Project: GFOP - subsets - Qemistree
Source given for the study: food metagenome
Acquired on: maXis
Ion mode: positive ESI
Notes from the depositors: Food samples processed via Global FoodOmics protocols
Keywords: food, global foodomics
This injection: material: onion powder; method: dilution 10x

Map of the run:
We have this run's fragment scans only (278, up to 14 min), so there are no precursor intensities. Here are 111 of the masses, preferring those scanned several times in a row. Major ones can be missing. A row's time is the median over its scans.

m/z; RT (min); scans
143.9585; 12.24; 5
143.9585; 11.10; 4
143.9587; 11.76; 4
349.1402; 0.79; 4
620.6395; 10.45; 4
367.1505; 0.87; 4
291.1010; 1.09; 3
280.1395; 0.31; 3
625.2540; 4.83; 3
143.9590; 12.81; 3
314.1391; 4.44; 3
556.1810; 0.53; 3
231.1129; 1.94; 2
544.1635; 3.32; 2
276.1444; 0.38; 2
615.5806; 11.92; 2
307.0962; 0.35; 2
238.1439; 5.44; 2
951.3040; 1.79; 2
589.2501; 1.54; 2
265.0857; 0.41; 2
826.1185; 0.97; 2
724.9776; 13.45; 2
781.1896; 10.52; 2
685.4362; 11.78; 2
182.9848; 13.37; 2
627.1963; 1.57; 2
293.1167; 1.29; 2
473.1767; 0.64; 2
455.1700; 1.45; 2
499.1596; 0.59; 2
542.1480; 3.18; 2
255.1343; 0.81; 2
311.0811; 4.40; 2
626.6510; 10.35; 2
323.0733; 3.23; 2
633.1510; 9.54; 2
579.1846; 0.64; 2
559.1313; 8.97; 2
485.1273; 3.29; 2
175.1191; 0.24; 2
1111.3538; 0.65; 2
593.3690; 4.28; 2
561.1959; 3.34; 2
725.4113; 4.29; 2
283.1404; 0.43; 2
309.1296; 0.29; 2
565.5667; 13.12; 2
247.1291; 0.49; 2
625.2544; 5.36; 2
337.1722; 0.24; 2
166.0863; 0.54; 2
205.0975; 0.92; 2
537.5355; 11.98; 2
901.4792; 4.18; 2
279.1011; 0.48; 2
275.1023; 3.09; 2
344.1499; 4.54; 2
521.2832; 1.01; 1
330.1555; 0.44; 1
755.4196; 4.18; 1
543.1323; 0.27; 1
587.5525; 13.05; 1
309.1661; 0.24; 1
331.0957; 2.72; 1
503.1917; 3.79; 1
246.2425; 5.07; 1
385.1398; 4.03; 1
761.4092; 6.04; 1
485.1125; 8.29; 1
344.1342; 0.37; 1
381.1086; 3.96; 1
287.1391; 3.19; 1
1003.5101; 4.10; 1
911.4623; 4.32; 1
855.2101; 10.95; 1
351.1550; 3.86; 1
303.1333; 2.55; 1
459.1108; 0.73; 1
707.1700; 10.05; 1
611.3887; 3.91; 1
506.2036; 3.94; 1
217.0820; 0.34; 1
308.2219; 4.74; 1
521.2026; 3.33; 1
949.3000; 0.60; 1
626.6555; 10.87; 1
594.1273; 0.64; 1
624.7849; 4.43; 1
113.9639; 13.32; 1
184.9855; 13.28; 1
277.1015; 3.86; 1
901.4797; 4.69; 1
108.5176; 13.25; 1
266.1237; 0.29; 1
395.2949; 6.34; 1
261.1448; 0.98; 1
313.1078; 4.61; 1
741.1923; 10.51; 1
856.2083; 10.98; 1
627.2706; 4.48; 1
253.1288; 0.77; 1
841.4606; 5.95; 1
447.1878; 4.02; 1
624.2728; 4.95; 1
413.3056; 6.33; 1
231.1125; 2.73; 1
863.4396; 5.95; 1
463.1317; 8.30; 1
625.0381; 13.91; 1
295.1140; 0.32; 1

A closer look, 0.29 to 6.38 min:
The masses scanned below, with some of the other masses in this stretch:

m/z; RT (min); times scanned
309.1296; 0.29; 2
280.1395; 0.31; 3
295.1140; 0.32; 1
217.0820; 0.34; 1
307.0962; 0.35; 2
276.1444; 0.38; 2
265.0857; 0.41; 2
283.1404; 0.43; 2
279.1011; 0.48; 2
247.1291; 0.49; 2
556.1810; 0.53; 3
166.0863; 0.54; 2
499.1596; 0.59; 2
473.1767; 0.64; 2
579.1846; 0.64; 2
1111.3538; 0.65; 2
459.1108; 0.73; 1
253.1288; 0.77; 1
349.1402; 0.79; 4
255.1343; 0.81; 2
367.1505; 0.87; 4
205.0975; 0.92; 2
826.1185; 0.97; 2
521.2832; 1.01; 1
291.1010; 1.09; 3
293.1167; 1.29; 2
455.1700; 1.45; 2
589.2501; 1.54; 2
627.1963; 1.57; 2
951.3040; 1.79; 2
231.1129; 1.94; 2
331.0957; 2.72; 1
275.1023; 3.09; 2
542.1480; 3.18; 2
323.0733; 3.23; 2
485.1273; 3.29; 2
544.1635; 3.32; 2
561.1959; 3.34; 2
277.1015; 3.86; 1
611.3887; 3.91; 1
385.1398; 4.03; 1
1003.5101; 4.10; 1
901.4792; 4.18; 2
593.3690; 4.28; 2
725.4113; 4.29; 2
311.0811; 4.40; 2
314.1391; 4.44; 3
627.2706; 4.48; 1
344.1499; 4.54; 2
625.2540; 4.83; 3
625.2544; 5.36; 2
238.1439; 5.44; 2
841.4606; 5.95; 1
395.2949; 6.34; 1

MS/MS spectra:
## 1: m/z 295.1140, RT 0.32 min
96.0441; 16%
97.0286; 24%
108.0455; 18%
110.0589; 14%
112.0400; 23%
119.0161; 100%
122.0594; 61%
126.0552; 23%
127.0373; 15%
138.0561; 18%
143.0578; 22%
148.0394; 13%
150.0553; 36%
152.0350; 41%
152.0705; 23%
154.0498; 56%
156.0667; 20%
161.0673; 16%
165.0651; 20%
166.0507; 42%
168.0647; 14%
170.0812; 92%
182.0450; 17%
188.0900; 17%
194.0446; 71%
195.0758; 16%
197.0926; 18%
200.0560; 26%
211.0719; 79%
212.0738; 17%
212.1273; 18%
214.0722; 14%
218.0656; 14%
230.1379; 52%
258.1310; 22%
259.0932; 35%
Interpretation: C10H19N2O8+; most likely C10H18N2O8 as [M+H]+. No structure assigned.
Possible structures for C10H18N2O8 [M+H]+ (probability):
NC(=O)CC(NC(C=O)C(O)C(O)C(O)CO)C(=O)O (in silico): 0.15
Fructose-asparagine, NC(=O)CC(NCC(=O)C(O)C(O)C(O)CO)C(=O)O: 0.12
NC(=O)CC(NCC1(O)OCC(O)C(O)C1O)C(=O)O: 0.05
something else: 0.68
Annotated peaks:
m/z 259.0932 C10H15N2O6+
m/z 218.0656 C8H12NO6+
m/z 211.0719 C9H11N2O4+
m/z 200.0560 C8H10NO5+
m/z 197.0926 C9H13N2O3+
m/z 195.0758 C9H11N2O3+
m/z 194.0446 C9H8NO4+
m/z 182.0450 C8H8NO4+
m/z 170.0812 C8H12NO3+
m/z 168.0647 C8H10NO3+
m/z 166.0507 C8H8NO3+
m/z 165.0651 C8H9N2O2+
m/z 154.0498 C7H8NO3+
m/z 152.0705 C8H10NO2+
m/z 152.0350 C7H6NO3+
m/z 150.0553 C8H8NO2+
m/z 148.0394 C8H6NO2+
m/z 126.0552 C6H8NO2+
m/z 122.0594 C7H8NO+
m/z 112.0400 C5H6NO2+
m/z 108.0455 C6H6NO+
m/z 97.0286 C5H5O2+
m/z 96.0441 C5H6NO+

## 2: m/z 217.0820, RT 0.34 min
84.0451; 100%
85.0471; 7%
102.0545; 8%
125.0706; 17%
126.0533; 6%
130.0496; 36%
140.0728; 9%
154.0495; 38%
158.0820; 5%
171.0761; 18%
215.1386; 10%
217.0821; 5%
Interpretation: C8H13N2O5+; most likely C8H12N2O5 as [M+H]+. No structure assigned. Likely class: Carboxylic acids and derivatives.
Possible structures for C8H12N2O5 [M+H]+ (probability):
C=C(NC(=O)CCC(N)C(=O)O)C(=O)O (in silico): 0.09
NC(CCC1=NC(C(=O)O)CO1)C(=O)O: 0.04
something else: 0.87
Annotated peaks:
m/z 217.0821 C8H13N2O5+ (precursor)
m/z 171.0761 C7H11N2O3+
m/z 158.0820 C7H12NO3+
m/z 154.0495 C7H8NO3+
m/z 130.0496 C5H8NO3+
m/z 125.0706 C6H9N2O+
m/z 102.0545 C4H8NO2+
m/z 84.0451 C4H6NO+

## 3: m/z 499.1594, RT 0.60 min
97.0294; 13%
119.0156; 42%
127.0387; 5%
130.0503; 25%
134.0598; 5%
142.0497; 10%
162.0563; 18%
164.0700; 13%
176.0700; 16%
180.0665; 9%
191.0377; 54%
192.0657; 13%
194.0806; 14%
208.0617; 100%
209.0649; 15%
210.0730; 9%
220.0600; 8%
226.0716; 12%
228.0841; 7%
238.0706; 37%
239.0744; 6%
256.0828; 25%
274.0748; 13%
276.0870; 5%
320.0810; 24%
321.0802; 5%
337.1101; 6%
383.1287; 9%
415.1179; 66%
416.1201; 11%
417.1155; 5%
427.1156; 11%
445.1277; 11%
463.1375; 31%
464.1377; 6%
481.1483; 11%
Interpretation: Neutral losses: H2O to 481.1483, 2 H2O to 463.1375, 3 H2O to 445.1277. Fragments with one fitting formula: 142.0497 C6H8NO3+, 130.0503 C5H8NO3+, 127.0387 C6H7O3+.

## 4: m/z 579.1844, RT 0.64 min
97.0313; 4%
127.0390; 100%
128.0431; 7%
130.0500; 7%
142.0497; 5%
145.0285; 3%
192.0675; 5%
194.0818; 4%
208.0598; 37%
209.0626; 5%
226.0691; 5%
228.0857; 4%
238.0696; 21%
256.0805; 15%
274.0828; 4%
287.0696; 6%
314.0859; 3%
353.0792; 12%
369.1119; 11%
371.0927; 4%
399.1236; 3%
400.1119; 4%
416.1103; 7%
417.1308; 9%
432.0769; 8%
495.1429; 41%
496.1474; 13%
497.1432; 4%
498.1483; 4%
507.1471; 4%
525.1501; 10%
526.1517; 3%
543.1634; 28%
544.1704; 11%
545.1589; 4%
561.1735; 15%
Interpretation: Neutral losses: H2O to 561.1735, 2 H2O to 543.1634. Fragments with one fitting formula: 130.0500 C5H8NO3+, 127.0390 C6H7O3+.

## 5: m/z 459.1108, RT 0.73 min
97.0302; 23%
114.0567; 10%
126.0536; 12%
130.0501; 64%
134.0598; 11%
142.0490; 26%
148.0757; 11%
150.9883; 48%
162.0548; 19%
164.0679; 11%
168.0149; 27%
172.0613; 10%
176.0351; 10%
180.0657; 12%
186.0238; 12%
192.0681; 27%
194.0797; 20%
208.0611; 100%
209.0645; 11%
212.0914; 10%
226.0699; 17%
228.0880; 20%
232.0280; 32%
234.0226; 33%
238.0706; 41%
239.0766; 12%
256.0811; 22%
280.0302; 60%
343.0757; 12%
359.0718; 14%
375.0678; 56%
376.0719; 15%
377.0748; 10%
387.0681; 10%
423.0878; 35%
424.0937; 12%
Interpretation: Fragments with one fitting formula: 134.0598 C8H8NO+, 130.0501 C5H8NO3+.

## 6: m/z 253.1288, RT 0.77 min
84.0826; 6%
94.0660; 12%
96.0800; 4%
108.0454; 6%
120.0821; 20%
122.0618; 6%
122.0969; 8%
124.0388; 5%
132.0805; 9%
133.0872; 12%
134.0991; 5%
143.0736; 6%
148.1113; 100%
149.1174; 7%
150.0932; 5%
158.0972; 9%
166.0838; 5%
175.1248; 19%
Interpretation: Fragments with one fitting formula: 122.0969 C8H12N+.

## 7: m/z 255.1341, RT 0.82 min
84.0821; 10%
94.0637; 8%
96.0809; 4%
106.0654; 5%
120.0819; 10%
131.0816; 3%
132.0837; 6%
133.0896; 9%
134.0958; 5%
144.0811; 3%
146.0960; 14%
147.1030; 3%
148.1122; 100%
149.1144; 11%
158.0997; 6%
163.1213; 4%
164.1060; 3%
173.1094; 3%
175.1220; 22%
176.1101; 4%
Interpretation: Tentative composition C12H19N2O4+. This ion alone may not settle the call.
Annotated peaks:
m/z 148.1122 C10H14N+
m/z 146.0960 C10H12N+
m/z 134.0958 C9H12N+
m/z 106.0654 C7H8N+
m/z 96.0809 C6H10N+

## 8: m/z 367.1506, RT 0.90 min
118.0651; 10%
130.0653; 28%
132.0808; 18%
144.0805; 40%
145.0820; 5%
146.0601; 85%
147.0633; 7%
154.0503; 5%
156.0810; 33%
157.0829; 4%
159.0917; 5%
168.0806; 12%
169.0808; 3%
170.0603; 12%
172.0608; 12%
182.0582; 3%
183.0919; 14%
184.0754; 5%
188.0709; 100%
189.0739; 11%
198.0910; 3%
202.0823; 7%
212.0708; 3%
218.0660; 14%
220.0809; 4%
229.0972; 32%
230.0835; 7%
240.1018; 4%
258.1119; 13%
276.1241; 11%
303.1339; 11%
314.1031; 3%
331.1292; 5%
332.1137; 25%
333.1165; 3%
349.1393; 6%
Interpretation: Putatively 1-beta-D-Glucopyranosyl-L-tryptophan (C17H22N2O7, [M+H]+): NC(Cc1cn(C2OC(CO)C(O)C(O)C2O)c2ccccc12)C(=O)O.
Annotated peaks:
m/z 332.1137 C17H18NO6+
m/z 314.1031 C17H16NO5+
m/z 303.1339 C16H19N2O4+
m/z 276.1241 C15H18NO4+
m/z 258.1119 C15H16NO3+
m/z 240.1018 C15H14NO2+
m/z 229.0972 C13H13N2O2+
m/z 220.0809 C8H14NO6+
m/z 218.0660 C8H12NO6+
m/z 198.0910 C13H12NO+
m/z 188.0709 C11H10NO2+
m/z 184.0754 C12H10NO+
m/z 183.0919 C12H11N2+
m/z 172.0608 C7H10NO4+
m/z 170.0603 C11H8NO+
m/z 168.0806 C12H10N+
m/z 159.0917 C10H11N2+ tryptophan immonium
m/z 156.0810 C11H10N+
m/z 154.0503 C7H8NO3+
m/z 146.0601 C9H8NO+
m/z 144.0805 C10H10N+
m/z 132.0808 C9H10N+
m/z 130.0653 C9H8N+ indolylmethyl (quinolinium)
m/z 118.0651 C8H8N+

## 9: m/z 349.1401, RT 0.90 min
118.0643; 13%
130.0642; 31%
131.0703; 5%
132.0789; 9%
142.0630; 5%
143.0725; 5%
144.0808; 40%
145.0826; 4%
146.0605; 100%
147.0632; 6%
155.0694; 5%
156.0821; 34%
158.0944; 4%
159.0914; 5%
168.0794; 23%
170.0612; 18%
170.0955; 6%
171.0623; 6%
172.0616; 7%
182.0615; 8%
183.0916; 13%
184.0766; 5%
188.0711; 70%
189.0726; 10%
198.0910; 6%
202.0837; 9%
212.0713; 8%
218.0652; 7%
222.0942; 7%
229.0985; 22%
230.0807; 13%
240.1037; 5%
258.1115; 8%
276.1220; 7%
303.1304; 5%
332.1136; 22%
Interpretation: Appears at about the same time as scan 8, and the two masses fit one molecule, C17H22N2O7, as [M+H]+ there and [M+H-H2O]+ here. That would make the ion C17H21N2O6+.
Annotated peaks:
m/z 332.1136 C17H18NO6+
m/z 230.0807 C13H12NO3+
m/z 218.0652 C8H12NO6+
m/z 212.0713 C13H10NO2+
m/z 198.0910 C13H12NO+
m/z 188.0711 C11H10NO2+
m/z 184.0766 C12H10NO+
m/z 183.0916 C12H11N2+
m/z 172.0616 C7H10NO4+
m/z 159.0914 C10H11N2+
m/z 155.0694 C8H11O3+
m/z 146.0605 C9H8NO+
m/z 144.0808 C10H10N+
m/z 130.0642 C9H8N+
m/z 118.0643 C8H8N+

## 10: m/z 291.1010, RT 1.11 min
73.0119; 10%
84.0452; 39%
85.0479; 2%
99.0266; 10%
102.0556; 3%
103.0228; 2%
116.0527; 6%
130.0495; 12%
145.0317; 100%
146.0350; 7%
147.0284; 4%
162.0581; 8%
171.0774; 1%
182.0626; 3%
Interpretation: Tentatively CC=CSCC(NC(=O)CCC(N)C(=O)O)C(=O)O (C11H18N2O5S, [M+H]+). Likely class: Carboxylic acids and derivatives.
Possible structures for C11H18N2O5S [M+H]+ (probability):
CC=CSCC(NC(=O)CCC(N)C(=O)O)C(=O)O: 0.64
something else: 0.36
Annotated peaks:
m/z 162.0581 C6H12NO2S+
m/z 147.0284 C5H7O5+
m/z 145.0317 C6H9O2S+
m/z 130.0495 C5H8NO3+
m/z 116.0527 C5H10NS+
m/z 99.0266 C5H7S+
m/z 84.0452 C4H6NO+

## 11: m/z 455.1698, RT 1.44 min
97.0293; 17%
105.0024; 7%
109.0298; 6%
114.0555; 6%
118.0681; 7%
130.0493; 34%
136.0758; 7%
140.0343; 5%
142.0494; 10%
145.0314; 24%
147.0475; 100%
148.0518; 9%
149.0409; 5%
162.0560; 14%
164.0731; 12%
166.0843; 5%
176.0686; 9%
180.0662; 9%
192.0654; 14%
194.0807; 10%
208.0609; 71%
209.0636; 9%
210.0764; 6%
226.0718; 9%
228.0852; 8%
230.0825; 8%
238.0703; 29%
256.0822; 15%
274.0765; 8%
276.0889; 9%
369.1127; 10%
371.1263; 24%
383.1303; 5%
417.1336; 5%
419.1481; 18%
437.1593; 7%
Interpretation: Neutral losses: 2 H2O to 419.1481. Fragments with one fitting formula: 140.0343 C6H6NO3+, 136.0758 C8H10NO+, 114.0555 C5H8NO2+.

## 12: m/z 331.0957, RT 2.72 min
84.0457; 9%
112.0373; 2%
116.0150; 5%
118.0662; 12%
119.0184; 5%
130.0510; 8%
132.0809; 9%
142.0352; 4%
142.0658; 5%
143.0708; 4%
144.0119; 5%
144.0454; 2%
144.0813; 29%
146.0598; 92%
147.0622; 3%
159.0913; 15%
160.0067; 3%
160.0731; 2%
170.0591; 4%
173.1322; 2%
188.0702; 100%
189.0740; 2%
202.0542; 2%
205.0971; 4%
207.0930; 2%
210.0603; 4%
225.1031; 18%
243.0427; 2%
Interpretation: Fragments with one fitting formula: 146.0598 C9H8NO+, 144.0813 C10H10N+, 132.0809 C9H10N+. Ranked ion formulas (unconfirmed): C15H16N4O3P+, score 0.10.

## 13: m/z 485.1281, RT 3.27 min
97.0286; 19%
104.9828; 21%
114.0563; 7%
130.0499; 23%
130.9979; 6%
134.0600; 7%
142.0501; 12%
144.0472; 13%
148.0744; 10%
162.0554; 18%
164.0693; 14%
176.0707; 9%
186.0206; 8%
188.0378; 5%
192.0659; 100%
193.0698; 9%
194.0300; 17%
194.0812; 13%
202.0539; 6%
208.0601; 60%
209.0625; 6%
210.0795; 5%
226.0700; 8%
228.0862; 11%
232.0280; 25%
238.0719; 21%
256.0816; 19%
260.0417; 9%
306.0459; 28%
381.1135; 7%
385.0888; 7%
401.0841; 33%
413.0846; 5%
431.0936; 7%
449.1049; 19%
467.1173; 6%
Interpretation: Fragments with one fitting formula: 142.0501 C6H8NO3+, 130.0499 C5H8NO3+, 97.0286 C5H5O2+.

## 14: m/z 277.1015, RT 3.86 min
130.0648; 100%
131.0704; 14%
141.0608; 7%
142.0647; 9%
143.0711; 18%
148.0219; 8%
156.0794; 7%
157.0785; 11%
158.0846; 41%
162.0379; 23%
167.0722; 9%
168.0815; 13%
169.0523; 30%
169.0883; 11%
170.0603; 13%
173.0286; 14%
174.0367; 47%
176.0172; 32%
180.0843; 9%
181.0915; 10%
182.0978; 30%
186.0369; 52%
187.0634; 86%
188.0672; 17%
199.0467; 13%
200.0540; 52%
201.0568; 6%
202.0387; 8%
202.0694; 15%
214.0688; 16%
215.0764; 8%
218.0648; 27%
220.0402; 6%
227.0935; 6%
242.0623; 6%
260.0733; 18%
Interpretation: Neutral losses: C2H5NO2 to 202.0694, C3H9NO2 to 186.0369. Fragments with one fitting formula: 130.0648 C9H8N+. Ranked ion formulas (unconfirmed): C14H17N2O2S+, score 0.32.

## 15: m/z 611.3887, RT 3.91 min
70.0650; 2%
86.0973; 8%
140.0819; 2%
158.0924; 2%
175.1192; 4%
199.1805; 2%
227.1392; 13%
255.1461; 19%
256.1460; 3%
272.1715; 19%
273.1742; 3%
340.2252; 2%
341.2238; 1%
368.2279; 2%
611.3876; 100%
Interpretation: Fragments with one fitting formula: 158.0924 C6H12N3O2+, 140.0819 C6H10N3O+, 70.0650 C4H8N+.

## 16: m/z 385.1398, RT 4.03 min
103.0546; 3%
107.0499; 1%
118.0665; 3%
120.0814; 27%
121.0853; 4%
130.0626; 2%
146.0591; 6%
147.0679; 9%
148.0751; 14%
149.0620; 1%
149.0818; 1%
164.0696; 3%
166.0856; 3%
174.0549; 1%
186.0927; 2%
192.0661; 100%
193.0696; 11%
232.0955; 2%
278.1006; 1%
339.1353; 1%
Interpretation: Tentative composition C20H21N2O6+. Likely class: Carboxylic acids and derivatives.
Annotated peaks:
m/z 192.0661 C10H10NO3+
m/z 148.0751 C9H10NO+
m/z 120.0814 C8H10N+

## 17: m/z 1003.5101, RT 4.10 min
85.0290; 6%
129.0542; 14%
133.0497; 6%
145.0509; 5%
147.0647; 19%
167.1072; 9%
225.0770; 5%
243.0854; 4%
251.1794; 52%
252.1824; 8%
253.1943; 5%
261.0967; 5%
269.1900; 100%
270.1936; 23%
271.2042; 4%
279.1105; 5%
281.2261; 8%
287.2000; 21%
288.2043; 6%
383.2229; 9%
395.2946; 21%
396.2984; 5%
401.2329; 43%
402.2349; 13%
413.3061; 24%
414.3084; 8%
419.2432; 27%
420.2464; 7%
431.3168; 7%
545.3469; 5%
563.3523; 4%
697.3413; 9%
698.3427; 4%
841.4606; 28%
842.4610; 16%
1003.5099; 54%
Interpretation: Fragments with one fitting formula: 167.1072 C10H15O2+, 145.0509 C7H5N4+, 133.0497 C5H9O4+.

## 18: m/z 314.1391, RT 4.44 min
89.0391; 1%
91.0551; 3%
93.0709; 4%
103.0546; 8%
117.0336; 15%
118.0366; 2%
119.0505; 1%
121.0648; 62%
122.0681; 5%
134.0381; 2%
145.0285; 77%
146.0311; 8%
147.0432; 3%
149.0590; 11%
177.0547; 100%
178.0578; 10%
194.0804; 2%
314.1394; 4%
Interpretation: Putatively feruloyltyramine (C18H19NO4, [M+H]+): COc1cc(C=CC(=O)NCCc2ccc(O)cc2)ccc1O. Compound class: Phenols.
Annotated peaks:
m/z 314.1394 C18H20NO4+ (precursor)
m/z 194.0804 C10H12NO3+ from *NC(=O)C=Cc1ccc(O)c(OC)c1
m/z 177.0547 C10H9O3+ feruloyl acylium
m/z 149.0590 C9H9O2+ from *C=Cc1ccc(O)c(OC)c1
m/z 145.0285 C9H5O2+
m/z 121.0648 C8H9O+ from *CCc1ccc(O)cc1
m/z 117.0336 C8H5O+
m/z 103.0546 C8H7+
m/z 93.0709 C7H9+
m/z 91.0551 C7H7+ benzyl/tropylium
m/z 89.0391 C7H5+

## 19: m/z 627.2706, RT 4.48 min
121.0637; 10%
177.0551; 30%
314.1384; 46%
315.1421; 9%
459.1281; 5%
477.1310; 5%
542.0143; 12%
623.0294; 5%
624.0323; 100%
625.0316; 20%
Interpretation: Comes out with scan 18, and together they fit one molecule, C18H19NO4, as [M+H]+ there and [2M+H]+ here. The ion is then C36H39N2O8+.

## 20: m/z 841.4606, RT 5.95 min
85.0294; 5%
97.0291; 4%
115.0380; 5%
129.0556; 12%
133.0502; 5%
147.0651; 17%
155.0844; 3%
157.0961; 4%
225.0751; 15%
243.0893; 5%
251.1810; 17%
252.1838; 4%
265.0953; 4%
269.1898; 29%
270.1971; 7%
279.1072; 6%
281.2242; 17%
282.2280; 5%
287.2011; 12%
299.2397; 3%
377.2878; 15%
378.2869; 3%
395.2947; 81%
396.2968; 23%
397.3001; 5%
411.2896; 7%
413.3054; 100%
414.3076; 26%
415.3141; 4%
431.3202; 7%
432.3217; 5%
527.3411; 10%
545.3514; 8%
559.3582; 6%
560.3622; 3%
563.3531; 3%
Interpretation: Tentative composition C43H69O16+. Likely class: Steroids and steroid derivatives.
Annotated peaks:
m/z 413.3054 C27H41O3+
m/z 411.2896 C27H39O3+
m/z 395.2947 C27H39O2+
m/z 287.2011 C19H27O2+
m/z 279.1072 C11H19O8+
m/z 269.1898 C19H25O+
m/z 225.0751 C11H13O5+
m/z 147.0651 C6H11O4+
m/z 133.0502 C5H9O4+
m/z 129.0556 C6H9O3+
m/z 85.0294 C4H5O2+

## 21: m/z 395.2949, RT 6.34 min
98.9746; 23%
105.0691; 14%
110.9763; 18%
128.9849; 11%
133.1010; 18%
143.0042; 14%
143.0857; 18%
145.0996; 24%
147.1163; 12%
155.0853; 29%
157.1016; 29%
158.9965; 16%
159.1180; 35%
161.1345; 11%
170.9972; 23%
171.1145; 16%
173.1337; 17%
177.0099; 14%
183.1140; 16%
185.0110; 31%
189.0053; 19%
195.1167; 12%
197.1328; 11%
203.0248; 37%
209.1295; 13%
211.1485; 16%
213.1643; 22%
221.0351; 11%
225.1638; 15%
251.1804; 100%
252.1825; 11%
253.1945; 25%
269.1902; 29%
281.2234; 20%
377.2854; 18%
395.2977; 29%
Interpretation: C27H39O2+; most likely C27H38O2 as [M+H]+. No structure assigned.

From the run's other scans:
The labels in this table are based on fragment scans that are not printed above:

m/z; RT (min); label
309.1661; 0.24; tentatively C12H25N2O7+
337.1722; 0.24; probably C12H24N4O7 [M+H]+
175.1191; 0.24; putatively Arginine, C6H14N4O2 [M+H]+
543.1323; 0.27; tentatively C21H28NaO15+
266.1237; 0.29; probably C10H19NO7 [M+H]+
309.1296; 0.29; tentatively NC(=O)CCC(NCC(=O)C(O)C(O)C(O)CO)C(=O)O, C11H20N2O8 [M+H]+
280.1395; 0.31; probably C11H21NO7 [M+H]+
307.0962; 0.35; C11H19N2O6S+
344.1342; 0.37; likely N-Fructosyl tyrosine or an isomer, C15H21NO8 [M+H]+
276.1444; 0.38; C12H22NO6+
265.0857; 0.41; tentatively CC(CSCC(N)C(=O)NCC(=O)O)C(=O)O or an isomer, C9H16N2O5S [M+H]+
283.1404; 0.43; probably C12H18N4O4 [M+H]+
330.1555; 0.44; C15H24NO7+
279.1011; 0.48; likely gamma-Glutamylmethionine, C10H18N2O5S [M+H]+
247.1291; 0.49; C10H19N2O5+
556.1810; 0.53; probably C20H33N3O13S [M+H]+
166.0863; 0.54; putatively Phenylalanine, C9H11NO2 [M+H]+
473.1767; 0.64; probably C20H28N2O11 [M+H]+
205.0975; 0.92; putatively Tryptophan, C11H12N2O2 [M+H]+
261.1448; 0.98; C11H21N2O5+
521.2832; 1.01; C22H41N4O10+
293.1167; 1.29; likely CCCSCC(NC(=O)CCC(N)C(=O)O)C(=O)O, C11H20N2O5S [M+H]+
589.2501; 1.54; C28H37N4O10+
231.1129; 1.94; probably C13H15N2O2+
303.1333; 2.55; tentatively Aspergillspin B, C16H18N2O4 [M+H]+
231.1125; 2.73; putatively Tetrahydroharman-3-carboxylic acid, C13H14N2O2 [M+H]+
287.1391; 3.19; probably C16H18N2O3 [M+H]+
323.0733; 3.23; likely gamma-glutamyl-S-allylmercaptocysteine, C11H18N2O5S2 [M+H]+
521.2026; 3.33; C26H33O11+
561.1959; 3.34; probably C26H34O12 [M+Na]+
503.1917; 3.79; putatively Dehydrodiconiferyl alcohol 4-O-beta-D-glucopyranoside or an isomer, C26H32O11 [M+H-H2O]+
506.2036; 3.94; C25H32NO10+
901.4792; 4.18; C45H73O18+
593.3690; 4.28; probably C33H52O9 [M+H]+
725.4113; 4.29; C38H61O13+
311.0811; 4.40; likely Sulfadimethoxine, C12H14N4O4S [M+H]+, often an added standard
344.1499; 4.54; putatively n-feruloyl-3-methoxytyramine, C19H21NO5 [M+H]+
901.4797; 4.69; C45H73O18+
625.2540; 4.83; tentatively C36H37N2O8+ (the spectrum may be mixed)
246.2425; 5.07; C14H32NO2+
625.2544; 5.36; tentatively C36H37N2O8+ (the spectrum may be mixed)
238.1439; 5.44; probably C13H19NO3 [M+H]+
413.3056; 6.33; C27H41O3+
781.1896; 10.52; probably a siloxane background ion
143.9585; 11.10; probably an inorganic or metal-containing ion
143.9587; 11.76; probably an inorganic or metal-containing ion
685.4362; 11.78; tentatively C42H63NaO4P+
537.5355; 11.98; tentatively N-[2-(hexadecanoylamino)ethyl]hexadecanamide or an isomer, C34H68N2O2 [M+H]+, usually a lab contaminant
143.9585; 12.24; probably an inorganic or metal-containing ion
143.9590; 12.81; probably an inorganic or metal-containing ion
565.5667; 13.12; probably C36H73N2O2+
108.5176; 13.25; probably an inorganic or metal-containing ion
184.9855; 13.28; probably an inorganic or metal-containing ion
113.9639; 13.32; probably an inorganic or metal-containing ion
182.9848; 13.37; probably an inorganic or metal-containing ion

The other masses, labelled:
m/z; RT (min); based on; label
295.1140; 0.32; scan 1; probably C10H18N2O8 [M+H]+
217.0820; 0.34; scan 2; probably C8H12N2O5 [M+H]+
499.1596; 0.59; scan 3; not assigned
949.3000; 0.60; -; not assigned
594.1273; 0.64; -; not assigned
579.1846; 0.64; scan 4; not assigned
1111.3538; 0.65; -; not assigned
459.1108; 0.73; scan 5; not assigned
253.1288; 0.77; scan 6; not assigned
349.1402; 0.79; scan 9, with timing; probably [M+H-H2O]+ of the molecule that gives 367.1505 (putatively 1-beta-D-Glucopyranosyl-L-tryptophan)
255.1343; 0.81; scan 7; tentatively C12H19N2O4+
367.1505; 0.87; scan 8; putatively 1-beta-D-Glucopyranosyl-L-tryptophan, C17H22N2O7 [M+H]+
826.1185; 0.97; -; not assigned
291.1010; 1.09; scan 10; tentatively CC=CSCC(NC(=O)CCC(N)C(=O)O)C(=O)O, C11H18N2O5S [M+H]+
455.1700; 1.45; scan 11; not assigned
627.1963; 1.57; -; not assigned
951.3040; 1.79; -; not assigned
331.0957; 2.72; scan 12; not assigned
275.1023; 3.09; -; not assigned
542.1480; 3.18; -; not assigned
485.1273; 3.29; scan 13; not assigned
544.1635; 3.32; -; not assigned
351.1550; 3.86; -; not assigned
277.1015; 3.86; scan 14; not assigned
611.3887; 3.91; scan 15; not assigned
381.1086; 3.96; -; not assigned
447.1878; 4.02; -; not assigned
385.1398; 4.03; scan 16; tentatively C20H21N2O6+
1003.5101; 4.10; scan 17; not assigned
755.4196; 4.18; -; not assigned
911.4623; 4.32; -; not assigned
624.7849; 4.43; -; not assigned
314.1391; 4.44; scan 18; putatively feruloyltyramine, C18H19NO4 [M+H]+
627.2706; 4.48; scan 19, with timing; probably [2M+H]+ of the molecule that gives 314.1391 (putatively feruloyltyramine)
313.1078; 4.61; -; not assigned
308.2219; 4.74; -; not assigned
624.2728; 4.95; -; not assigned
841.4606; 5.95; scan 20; tentatively C43H69O16+
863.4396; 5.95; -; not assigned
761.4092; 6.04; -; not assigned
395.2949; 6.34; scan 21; probably C27H38O2 [M+H]+
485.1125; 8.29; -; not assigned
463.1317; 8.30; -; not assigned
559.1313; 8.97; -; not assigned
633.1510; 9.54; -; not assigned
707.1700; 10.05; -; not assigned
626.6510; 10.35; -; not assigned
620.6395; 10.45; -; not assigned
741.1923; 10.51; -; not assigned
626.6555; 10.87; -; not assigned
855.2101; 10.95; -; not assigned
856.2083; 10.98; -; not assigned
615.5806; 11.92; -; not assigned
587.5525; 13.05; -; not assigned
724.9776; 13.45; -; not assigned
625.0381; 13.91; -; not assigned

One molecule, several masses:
- At 0.87 min, 2 masses probably come from one molecule, putatively 1-beta-D-Glucopyranosyl-L-tryptophan (C17H22N2O7): 367.1505 [M+H]+ and 349.1402 [M+H-H2O]+.
- At 4.44 min, 2 masses probably come from one molecule, putatively feruloyltyramine (C18H19NO4): 314.1391 [M+H]+ and 627.2706 [2M+H]+.